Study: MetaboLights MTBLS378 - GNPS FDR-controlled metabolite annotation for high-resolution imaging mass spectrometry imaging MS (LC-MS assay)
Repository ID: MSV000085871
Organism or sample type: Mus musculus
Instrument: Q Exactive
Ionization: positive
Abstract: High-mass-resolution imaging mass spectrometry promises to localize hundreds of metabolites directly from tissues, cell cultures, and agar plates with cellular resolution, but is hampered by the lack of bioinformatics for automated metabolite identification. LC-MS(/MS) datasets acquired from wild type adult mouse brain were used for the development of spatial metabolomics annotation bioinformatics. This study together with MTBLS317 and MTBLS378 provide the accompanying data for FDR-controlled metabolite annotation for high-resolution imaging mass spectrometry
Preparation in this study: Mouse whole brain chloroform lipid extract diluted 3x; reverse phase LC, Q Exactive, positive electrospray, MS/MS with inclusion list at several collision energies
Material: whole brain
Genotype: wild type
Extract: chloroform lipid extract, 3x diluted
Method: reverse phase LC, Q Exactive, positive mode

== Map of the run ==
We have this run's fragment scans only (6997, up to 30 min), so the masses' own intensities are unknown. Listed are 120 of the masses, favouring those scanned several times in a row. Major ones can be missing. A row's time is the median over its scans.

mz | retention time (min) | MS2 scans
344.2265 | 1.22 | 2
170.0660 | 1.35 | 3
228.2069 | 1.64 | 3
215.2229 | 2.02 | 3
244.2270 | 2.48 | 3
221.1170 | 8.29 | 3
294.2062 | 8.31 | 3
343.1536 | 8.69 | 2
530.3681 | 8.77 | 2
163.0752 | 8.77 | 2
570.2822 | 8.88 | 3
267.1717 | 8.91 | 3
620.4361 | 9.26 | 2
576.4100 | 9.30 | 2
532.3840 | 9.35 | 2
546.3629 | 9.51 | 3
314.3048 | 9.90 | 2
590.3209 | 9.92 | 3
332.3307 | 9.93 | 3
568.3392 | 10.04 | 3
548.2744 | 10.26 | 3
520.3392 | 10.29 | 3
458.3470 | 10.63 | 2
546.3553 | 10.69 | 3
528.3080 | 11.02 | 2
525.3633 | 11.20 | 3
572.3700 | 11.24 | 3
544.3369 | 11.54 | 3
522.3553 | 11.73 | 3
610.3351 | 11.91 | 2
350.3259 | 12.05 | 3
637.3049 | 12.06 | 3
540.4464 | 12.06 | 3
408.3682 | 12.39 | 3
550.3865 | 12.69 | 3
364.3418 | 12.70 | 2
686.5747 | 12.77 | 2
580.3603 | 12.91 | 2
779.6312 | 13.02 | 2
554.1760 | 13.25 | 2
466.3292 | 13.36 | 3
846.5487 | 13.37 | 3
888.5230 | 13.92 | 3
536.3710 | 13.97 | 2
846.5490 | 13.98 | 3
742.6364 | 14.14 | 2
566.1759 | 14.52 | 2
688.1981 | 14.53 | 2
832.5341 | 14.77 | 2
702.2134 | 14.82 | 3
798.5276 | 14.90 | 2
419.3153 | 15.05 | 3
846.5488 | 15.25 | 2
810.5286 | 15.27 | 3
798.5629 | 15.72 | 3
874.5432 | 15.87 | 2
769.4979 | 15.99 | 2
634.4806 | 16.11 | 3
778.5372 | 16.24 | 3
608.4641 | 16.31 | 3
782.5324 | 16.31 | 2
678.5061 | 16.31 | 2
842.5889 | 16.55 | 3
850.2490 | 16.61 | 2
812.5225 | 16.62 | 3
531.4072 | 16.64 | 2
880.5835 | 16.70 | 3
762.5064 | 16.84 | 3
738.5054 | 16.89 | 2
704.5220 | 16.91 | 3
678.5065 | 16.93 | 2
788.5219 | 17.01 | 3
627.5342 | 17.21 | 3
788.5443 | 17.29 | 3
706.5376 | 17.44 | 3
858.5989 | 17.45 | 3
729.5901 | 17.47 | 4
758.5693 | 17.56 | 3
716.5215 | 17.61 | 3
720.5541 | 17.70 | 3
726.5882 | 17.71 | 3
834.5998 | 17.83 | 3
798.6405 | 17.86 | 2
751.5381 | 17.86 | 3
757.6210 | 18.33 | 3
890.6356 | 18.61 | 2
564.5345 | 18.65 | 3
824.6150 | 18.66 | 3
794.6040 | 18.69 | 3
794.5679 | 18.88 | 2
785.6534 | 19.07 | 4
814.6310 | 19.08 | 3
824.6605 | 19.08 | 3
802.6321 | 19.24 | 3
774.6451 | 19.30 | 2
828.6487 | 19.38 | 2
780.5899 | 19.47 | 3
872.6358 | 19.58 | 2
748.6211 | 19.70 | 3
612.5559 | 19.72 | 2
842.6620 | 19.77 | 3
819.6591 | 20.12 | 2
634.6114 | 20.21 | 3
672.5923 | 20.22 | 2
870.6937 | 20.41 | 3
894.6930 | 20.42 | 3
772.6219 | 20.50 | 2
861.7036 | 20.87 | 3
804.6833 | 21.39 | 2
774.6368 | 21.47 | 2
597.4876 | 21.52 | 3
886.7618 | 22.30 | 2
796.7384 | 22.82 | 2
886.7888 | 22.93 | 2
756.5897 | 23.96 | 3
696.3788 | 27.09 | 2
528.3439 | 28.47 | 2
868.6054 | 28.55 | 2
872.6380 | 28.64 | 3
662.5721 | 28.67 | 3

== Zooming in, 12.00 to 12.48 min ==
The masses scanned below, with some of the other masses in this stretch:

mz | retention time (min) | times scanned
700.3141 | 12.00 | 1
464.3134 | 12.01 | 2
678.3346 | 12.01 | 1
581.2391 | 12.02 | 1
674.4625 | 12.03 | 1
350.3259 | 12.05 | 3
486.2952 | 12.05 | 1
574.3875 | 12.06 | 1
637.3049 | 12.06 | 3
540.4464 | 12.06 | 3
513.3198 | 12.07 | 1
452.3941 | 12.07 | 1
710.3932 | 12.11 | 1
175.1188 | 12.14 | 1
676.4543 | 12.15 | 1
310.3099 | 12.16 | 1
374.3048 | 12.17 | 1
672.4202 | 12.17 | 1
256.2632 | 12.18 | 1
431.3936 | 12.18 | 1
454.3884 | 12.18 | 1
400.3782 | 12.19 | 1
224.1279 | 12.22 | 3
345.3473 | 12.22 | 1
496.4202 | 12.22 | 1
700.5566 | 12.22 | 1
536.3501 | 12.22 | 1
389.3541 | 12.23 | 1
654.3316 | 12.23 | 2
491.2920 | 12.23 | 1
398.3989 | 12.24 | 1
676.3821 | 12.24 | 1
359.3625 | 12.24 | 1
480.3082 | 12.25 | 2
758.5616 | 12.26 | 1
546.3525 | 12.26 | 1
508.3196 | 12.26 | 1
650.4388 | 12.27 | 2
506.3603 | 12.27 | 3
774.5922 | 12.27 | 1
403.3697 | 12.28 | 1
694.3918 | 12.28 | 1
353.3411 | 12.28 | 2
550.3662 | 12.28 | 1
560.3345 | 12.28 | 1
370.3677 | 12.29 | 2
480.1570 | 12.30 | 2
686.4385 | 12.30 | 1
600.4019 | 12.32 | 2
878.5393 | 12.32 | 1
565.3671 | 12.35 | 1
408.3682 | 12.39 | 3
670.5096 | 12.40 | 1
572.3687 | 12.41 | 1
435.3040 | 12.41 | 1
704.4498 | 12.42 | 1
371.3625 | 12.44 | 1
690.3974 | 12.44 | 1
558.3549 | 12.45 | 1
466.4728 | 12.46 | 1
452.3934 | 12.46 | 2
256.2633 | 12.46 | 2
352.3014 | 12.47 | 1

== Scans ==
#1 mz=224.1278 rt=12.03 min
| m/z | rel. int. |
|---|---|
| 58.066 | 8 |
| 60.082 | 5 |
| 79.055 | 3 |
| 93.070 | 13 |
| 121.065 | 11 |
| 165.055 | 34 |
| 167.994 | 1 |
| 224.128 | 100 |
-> Composition C12H18NO3+; not identified further. Estimated probability 1.00.
Assigned peaks:
  224.128 precursor
  165.055 C9H9O3+ (loss of C3H9N)
  121.065 C8H9O+
  93.070 C7H9+
  79.055 C6H7+
  60.082 C3H10N+
  58.066 C3H8N+

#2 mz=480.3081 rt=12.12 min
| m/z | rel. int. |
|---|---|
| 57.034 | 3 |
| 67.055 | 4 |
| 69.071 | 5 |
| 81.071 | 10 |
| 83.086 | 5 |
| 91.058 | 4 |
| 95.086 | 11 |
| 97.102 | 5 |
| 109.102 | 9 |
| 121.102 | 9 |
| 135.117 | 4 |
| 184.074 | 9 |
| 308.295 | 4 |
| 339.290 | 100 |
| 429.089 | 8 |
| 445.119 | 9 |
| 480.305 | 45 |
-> Composition C23H47NO7P+; not identified further. Estimated probability 1.00. Likely class: Glycerophospholipids.
Assigned peaks:
  480.305 precursor
  339.290 C21H39O3+
  135.117 C10H15+
  121.102 C9H13+
  109.102 C8H13+
  97.102 C7H13+
  95.086 C7H11+
  83.086 C6H11+
  81.071 C6H9+
  69.071 C5H9+
  67.055 C5H7+

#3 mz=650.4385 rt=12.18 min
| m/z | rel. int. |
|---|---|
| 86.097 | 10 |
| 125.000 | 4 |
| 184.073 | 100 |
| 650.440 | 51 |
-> Tentatively the lipid PC 25:1;O (C33H65NO9P, [M]+). Estimated probability 0.60.
Assigned peaks:
  650.440 precursor
  125.000 C2H6O4P+
  86.097 C5H12N+

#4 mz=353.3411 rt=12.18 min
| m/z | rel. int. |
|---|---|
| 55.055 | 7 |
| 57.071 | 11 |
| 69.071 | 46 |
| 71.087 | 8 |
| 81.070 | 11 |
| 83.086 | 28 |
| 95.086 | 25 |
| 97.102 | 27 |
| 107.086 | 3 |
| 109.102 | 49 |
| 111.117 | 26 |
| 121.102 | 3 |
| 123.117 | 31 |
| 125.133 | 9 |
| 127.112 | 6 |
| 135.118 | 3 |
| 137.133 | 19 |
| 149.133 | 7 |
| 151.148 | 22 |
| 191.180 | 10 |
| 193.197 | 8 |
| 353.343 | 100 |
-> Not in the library, but it fragments like FA 22:1 offset by +14.0157 = +CH2. 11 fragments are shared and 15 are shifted. So [M+H]+ of C23H44O2. Reads as one more CH2 (methylated form or homolog). The link is tentative.
Assigned peaks:
  353.343 precursor
  191.180 C14H23+
  151.148 C11H19+
  149.133 C11H17+
  137.133 C10H17+
  135.118 C10H15+
  127.112 C8H15O+
  125.133 C9H17+
  123.117 C9H15+
  121.102 C9H13+
  111.117 C8H15+
  109.102 C8H13+
  107.086 C8H11+
  97.102 C7H13+
  95.086 C7H11+
  83.086 C6H11+
  81.070 C6H9+
  71.087 C5H11+
  69.071 C5H9+
  57.071 C4H9+
  55.055 C4H7+

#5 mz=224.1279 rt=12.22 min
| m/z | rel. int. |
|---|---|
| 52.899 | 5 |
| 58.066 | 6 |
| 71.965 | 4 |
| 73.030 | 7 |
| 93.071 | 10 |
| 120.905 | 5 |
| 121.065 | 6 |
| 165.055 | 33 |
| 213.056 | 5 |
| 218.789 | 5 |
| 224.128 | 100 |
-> Tentative composition C12H18NO3+. Estimated probability 0.83.
Assigned peaks:
  224.128 precursor
  165.055 C9H9O3+ (loss of C3H9N)
  121.065 C8H9O+
  93.071 C7H9+
  73.030 C3H5O2+
  58.066 C3H8N+

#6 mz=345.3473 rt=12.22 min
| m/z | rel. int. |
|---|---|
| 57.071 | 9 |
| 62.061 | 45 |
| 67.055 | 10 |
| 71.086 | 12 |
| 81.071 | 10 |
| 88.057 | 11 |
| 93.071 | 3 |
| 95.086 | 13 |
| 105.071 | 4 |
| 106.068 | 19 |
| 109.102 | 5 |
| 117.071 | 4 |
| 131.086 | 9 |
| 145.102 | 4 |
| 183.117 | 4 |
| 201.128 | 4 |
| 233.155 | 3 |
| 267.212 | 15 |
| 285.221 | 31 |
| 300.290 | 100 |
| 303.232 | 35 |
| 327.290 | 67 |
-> Tentatively NAE 18:0, CCCCCCCCCCCCCCCCCC(=O)NCCO or a related isomer (C20H41NO2, [M+NH4]+). Estimated probability 0.58.
Assigned peaks:
  300.290 C18H38NO2+ (loss of C2H7N)
  109.102 C8H13+
  95.086 C7H11+
  81.071 C6H9+
  71.086 C5H11+
  67.055 C5H7+
  62.061 C2H8NO+
  57.071 C4H9+

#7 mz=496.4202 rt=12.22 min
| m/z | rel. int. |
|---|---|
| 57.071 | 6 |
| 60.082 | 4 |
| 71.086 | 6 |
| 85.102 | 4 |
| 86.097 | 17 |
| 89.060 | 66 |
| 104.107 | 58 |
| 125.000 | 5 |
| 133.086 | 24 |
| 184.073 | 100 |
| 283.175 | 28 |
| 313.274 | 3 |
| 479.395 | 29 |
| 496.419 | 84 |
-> Mass differences fit NH3 to 479.395. Fragments with one fitting formula: 104.107 C5H14NO+, 89.060 C4H9O2+, 86.097 C5H12N+, 71.086 C5H11+, 57.071 C4H9+. Possible markers: 104.107 (choline), 89.060 (polyethylene glycol unit).

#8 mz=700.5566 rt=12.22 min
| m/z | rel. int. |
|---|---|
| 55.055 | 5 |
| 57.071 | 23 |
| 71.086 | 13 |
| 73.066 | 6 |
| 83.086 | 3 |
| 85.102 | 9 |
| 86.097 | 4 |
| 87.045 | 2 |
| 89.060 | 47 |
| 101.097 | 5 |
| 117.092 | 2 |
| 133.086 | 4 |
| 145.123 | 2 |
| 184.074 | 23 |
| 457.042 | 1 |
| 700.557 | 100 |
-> Fragments with one fitting formula: 145.123 C8H17O2+, 133.086 C6H13O3+, 117.092 C6H13O2+, 101.097 C6H13O+, 89.060 C4H9O2+, 86.097 C5H12N+, 85.102 C6H13+, 83.086 C6H11+, 73.066 C4H9O+, 71.086 C5H11+, 57.071 C4H9+, 55.055 C4H7+. Possible markers: 89.060 (polyethylene glycol unit).

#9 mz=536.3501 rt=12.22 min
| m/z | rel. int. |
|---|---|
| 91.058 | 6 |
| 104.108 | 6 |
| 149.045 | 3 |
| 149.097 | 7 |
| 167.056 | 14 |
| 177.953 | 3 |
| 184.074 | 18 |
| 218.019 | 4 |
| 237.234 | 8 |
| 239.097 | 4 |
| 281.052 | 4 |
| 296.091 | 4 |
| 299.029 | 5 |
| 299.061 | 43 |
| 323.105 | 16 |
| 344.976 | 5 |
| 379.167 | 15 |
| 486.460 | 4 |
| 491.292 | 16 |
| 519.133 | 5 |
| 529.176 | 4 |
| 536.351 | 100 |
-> Fragments with one fitting formula: 149.097 C10H13O+, 104.108 C5H14NO+.

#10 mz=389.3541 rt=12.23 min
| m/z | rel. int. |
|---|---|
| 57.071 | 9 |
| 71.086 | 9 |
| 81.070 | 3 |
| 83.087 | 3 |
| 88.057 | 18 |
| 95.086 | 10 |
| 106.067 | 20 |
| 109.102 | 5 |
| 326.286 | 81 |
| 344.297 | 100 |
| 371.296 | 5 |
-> Mass differences fit C2H7N to 344.297. Fragments with one fitting formula: 95.086 C7H11+, 71.086 C5H11+, 57.071 C4H9+.

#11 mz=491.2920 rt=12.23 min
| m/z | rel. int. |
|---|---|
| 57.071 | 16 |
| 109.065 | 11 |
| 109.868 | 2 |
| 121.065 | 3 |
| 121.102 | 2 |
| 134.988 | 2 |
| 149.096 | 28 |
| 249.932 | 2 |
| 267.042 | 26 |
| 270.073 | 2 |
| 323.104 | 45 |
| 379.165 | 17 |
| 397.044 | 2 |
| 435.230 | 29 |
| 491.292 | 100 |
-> Ion C28H44O5P+, likely [M+H]+ of C28H43O5P; structure open.

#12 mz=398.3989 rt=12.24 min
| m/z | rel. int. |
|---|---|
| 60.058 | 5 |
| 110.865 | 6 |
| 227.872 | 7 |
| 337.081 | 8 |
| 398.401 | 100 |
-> Tentative composition C25H52NO2+.

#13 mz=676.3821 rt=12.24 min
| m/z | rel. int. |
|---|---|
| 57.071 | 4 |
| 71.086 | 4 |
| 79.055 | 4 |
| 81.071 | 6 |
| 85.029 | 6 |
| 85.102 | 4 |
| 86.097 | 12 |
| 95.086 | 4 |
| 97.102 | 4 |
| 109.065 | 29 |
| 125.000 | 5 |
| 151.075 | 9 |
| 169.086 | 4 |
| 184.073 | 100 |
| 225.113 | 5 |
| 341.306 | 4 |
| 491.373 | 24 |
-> Fragments with one fitting formula: 109.065 C7H9O+, 86.097 C5H12N+, 85.029 C4H5O2+, 81.071 C6H9+. Candidate ion formulas, none certain: C38H55NNaO8+ 0.14.

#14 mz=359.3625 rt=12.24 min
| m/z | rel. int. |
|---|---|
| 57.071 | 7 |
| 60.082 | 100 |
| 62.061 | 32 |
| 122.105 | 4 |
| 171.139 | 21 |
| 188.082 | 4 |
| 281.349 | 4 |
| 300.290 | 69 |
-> Mass differences fit C3H9N to 300.290. Candidate ion formulas, none certain: C21H47N2O2+ 0.72. Under C21H47N2O2+: fragments: 300.290 C18H38NO2+, 171.139 C10H19O2+, 62.061 C2H8NO+, 60.082 C3H10N+, 57.071 C4H9+.

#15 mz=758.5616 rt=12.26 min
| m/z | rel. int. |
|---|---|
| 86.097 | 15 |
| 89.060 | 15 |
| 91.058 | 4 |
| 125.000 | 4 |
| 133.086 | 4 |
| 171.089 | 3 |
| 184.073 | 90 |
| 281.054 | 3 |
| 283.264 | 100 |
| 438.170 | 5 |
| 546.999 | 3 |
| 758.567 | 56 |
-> Fragments with one fitting formula: 89.060 C4H9O2+, 86.097 C5H12N+.

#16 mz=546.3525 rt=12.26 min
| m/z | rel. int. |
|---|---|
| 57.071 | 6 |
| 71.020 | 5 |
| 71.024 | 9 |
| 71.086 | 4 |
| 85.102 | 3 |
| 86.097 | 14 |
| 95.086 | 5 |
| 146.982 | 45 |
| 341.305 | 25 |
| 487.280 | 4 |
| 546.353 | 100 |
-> Ion C26H54NNaO7P+, likely [M+Na]+ of C26H54NO7P; structure open. Estimated probability 0.97. Likely class: Glycerophospholipids.
Assigned peaks:
  546.353 precursor
  487.280 C23H45NaO7P+ (loss of C3H9N)
  146.982 C2H5NaO4P+
  95.086 C7H11+
  86.097 C5H12N+
  85.102 C6H13+
  71.086 C5H11+
  57.071 C4H9+

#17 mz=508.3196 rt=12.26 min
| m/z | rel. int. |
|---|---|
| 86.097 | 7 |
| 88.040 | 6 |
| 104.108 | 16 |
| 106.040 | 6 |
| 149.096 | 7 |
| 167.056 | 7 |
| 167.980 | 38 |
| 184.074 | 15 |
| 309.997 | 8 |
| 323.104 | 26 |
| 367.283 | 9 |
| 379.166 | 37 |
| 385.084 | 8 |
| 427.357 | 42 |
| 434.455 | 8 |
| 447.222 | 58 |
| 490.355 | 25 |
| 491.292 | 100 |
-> Appears at about the same time as scan 11, and together they fit one molecule, C28H43O5P, as [M+H]+ there and [M+NH4]+ here. So this ion is probably C28H47NO5P+.

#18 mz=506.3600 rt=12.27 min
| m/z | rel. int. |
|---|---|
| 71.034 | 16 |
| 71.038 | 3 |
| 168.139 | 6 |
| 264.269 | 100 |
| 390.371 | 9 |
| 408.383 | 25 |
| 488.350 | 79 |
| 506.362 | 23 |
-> Likely the lipid CerP 26:1;O2 (C26H52NO6P, [M+H]+).

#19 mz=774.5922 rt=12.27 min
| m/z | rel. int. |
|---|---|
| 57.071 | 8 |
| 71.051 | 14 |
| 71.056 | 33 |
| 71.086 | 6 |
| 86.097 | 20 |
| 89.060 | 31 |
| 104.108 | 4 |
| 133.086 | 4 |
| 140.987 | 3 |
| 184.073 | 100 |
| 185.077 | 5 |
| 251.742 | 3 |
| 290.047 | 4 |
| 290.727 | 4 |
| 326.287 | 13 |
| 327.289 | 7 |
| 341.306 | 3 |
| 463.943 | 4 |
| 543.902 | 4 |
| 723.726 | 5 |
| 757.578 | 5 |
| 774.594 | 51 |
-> Fragments with one fitting formula: 89.060 C4H9O2+, 86.097 C5H12N+, 71.086 C5H11+, 57.071 C4H9+. Possible markers: 89.060 (polyethylene glycol unit).

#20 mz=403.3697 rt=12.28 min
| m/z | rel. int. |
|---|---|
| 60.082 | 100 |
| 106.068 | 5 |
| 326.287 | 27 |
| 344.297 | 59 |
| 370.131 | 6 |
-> Mass differences fit C3H9N to 344.297. Fragments with one fitting formula: 60.082 C3H10N+. Candidate ion formulas, none certain: C26H47N2O+ 0.23.

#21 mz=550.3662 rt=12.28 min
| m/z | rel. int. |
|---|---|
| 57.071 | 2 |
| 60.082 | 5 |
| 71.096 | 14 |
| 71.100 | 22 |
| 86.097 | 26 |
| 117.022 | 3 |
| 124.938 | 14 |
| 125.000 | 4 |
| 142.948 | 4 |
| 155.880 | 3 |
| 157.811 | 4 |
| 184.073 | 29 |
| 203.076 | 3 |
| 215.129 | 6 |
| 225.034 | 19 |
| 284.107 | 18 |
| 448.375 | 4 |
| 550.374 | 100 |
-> Fragments with one fitting formula: 86.097 C5H12N+, 60.082 C3H10N+, 57.071 C4H9+.

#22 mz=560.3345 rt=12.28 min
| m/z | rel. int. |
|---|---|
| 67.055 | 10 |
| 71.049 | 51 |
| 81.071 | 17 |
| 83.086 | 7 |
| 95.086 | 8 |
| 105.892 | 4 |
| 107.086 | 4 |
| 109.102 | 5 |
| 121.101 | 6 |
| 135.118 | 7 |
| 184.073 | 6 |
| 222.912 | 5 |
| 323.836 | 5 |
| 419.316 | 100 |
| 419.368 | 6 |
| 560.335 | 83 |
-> Composition C28H51NO8P+; not identified further. Estimated probability 0.98. Likely class: Glycerophospholipids.
Assigned peaks:
  560.335 precursor
  419.316 C26H43O4+
  135.118 C10H15+
  121.101 C9H13+
  109.102 C8H13+
  107.086 C8H11+
  95.086 C7H11+
  83.086 C6H11+
  81.071 C6H9+
  71.049 C4H7O+
  67.055 C5H7+

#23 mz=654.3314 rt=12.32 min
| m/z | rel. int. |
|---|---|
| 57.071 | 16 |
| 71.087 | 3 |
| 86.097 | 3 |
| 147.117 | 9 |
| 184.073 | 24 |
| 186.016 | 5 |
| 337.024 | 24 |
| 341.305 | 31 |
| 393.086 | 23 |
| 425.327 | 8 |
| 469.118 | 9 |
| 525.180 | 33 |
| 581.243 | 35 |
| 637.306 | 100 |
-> Tentative composition C33H54NO8P2+. Estimated probability 0.51.
Assigned peaks:
  637.306 C33H51O8P2+ (loss of NH3)
  581.243 C29H43O8P2+ (loss of C4H11N)
  525.180 C25H35O8P2+
  469.118 C21H27O8P2+
  425.327 C25H45O5+
  393.086 C15H23O8P2+
  337.024 C11H15O8P2+
  147.117 C11H15+
  57.071 C4H9+

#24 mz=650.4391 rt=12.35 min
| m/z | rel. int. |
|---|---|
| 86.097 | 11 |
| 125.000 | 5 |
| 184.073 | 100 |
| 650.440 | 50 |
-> Tentatively the lipid PC 25:1;O (C33H65NO9P, [M]+). Estimated probability 0.60.
Assigned peaks:
  650.440 precursor
  125.000 C2H6O4P+
  86.097 C5H12N+

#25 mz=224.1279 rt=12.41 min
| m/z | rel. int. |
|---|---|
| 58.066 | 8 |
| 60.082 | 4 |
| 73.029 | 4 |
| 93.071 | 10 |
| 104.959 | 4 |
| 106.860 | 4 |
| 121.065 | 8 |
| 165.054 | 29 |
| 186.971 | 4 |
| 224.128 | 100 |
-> Composition C12H18NO3+; not identified further. Estimated probability 0.99.
Assigned peaks:
  224.128 precursor
  165.054 C9H9O3+ (loss of C3H9N)
  121.065 C8H9O+
  93.071 C7H9+
  73.029 C3H5O2+
  60.082 C3H10N+
  58.066 C3H8N+

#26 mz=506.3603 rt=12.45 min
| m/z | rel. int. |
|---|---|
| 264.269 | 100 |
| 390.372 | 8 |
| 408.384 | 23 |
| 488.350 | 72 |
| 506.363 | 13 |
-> Likely the lipid CerP 26:1;O2 (C26H52NO6P, [M+H]+). Estimated probability 0.81.
Assigned peaks:
  506.363 precursor
  488.350 C26H51NO5P+ (loss of H2O)
  408.384 C26H50NO2+ (loss of H3PO4)
  264.269 C18H34N+

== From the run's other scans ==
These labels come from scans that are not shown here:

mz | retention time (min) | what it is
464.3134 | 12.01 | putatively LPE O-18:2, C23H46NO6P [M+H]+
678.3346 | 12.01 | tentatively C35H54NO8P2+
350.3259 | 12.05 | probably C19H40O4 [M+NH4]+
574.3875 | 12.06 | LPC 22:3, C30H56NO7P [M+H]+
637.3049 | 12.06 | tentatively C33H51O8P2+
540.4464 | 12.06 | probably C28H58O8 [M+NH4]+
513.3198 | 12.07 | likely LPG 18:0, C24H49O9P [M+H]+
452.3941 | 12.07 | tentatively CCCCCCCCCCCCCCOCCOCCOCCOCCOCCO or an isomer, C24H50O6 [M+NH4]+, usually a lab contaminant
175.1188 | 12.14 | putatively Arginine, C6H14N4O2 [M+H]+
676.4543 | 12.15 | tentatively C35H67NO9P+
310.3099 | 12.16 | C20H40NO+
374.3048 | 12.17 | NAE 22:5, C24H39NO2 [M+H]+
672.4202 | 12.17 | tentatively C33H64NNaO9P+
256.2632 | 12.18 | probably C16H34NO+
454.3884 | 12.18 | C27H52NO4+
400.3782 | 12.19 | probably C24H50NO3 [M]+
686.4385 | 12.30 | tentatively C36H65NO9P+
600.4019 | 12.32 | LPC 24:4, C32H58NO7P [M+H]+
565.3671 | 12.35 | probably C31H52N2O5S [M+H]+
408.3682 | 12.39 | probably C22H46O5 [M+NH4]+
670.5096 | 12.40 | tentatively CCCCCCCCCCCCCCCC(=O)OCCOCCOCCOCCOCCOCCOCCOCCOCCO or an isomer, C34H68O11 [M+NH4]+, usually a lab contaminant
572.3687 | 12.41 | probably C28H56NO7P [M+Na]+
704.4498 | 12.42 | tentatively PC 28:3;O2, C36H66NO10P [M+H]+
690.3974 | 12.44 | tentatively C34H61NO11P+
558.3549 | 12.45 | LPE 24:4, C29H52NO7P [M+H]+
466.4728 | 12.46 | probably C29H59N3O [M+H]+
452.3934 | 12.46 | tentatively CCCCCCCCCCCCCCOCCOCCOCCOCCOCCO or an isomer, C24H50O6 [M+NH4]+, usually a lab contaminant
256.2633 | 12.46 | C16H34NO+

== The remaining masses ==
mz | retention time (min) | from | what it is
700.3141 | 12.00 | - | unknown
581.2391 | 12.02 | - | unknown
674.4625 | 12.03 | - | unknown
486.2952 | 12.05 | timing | probably [M+Na]+ of the molecule that gives 464.3134 (putatively LPE O-18:2)
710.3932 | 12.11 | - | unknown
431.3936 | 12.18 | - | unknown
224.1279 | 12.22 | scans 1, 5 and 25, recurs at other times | C12H18NO3+ (perhaps background, or a peak's tail)
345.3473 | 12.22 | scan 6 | tentatively NAE 18:0 or an isomer, C20H41NO2 [M+NH4]+
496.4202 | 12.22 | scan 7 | unknown
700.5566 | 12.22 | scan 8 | unknown
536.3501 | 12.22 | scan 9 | unknown
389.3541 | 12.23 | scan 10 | unknown
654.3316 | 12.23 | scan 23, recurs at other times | tentatively C33H54NO8P2+ (perhaps background, or a peak's tail)
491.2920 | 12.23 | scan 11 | probably C28H43O5P [M+H]+
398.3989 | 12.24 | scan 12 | tentatively C25H52NO2+
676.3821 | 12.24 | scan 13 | unknown
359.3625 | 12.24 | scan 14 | unknown
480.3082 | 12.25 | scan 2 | C23H47NO7P+
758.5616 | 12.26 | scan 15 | unknown
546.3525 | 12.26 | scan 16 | probably C26H54NO7P [M+Na]+
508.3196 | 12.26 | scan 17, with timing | probably [M+NH4]+ of the molecule that gives 491.2920 (C28H43O5P)
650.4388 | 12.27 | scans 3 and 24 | tentatively PC 25:1;O, C33H65NO9P [M]+
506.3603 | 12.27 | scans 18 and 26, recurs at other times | likely CerP 26:1;O2, C26H52NO6P [M+H]+, often an added standard (perhaps background, or a peak's tail)
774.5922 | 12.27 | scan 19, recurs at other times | unknown (perhaps background, or a peak's tail)
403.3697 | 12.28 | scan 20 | unknown
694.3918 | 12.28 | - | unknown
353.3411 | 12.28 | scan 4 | probably C23H44O2 [M+H]+
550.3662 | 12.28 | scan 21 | unknown
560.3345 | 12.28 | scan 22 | C28H51NO8P+
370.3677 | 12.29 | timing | probably [M+NH4]+ of the molecule that gives 353.3411 (C23H44O2)
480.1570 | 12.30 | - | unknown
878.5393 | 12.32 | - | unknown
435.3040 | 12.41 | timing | probably [M+2Na-H]+ of the molecule that gives 408.3682 (C22H46O5)
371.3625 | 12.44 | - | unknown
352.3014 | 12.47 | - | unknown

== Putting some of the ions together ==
- At 12.01 min, 2 masses probably come from one molecule, putatively LPE O-18:2 (C23H46NO6P): 464.3134 [M+H]+ and 486.2952 [M+Na]+.
- At 12.23 min, 2 masses probably come from one molecule, C28H43O5P: 491.2920 [M+H]+ and 508.3196 [M+NH4]+.
- At 12.28 min, 2 masses probably come from one molecule, C23H44O2: 353.3411 [M+H]+ and 370.3677 [M+NH4]+.
- At 12.39 min, 2 masses probably come from one molecule, C22H46O5: 408.3682 [M+NH4]+ and 435.3040 [M+2Na-H]+.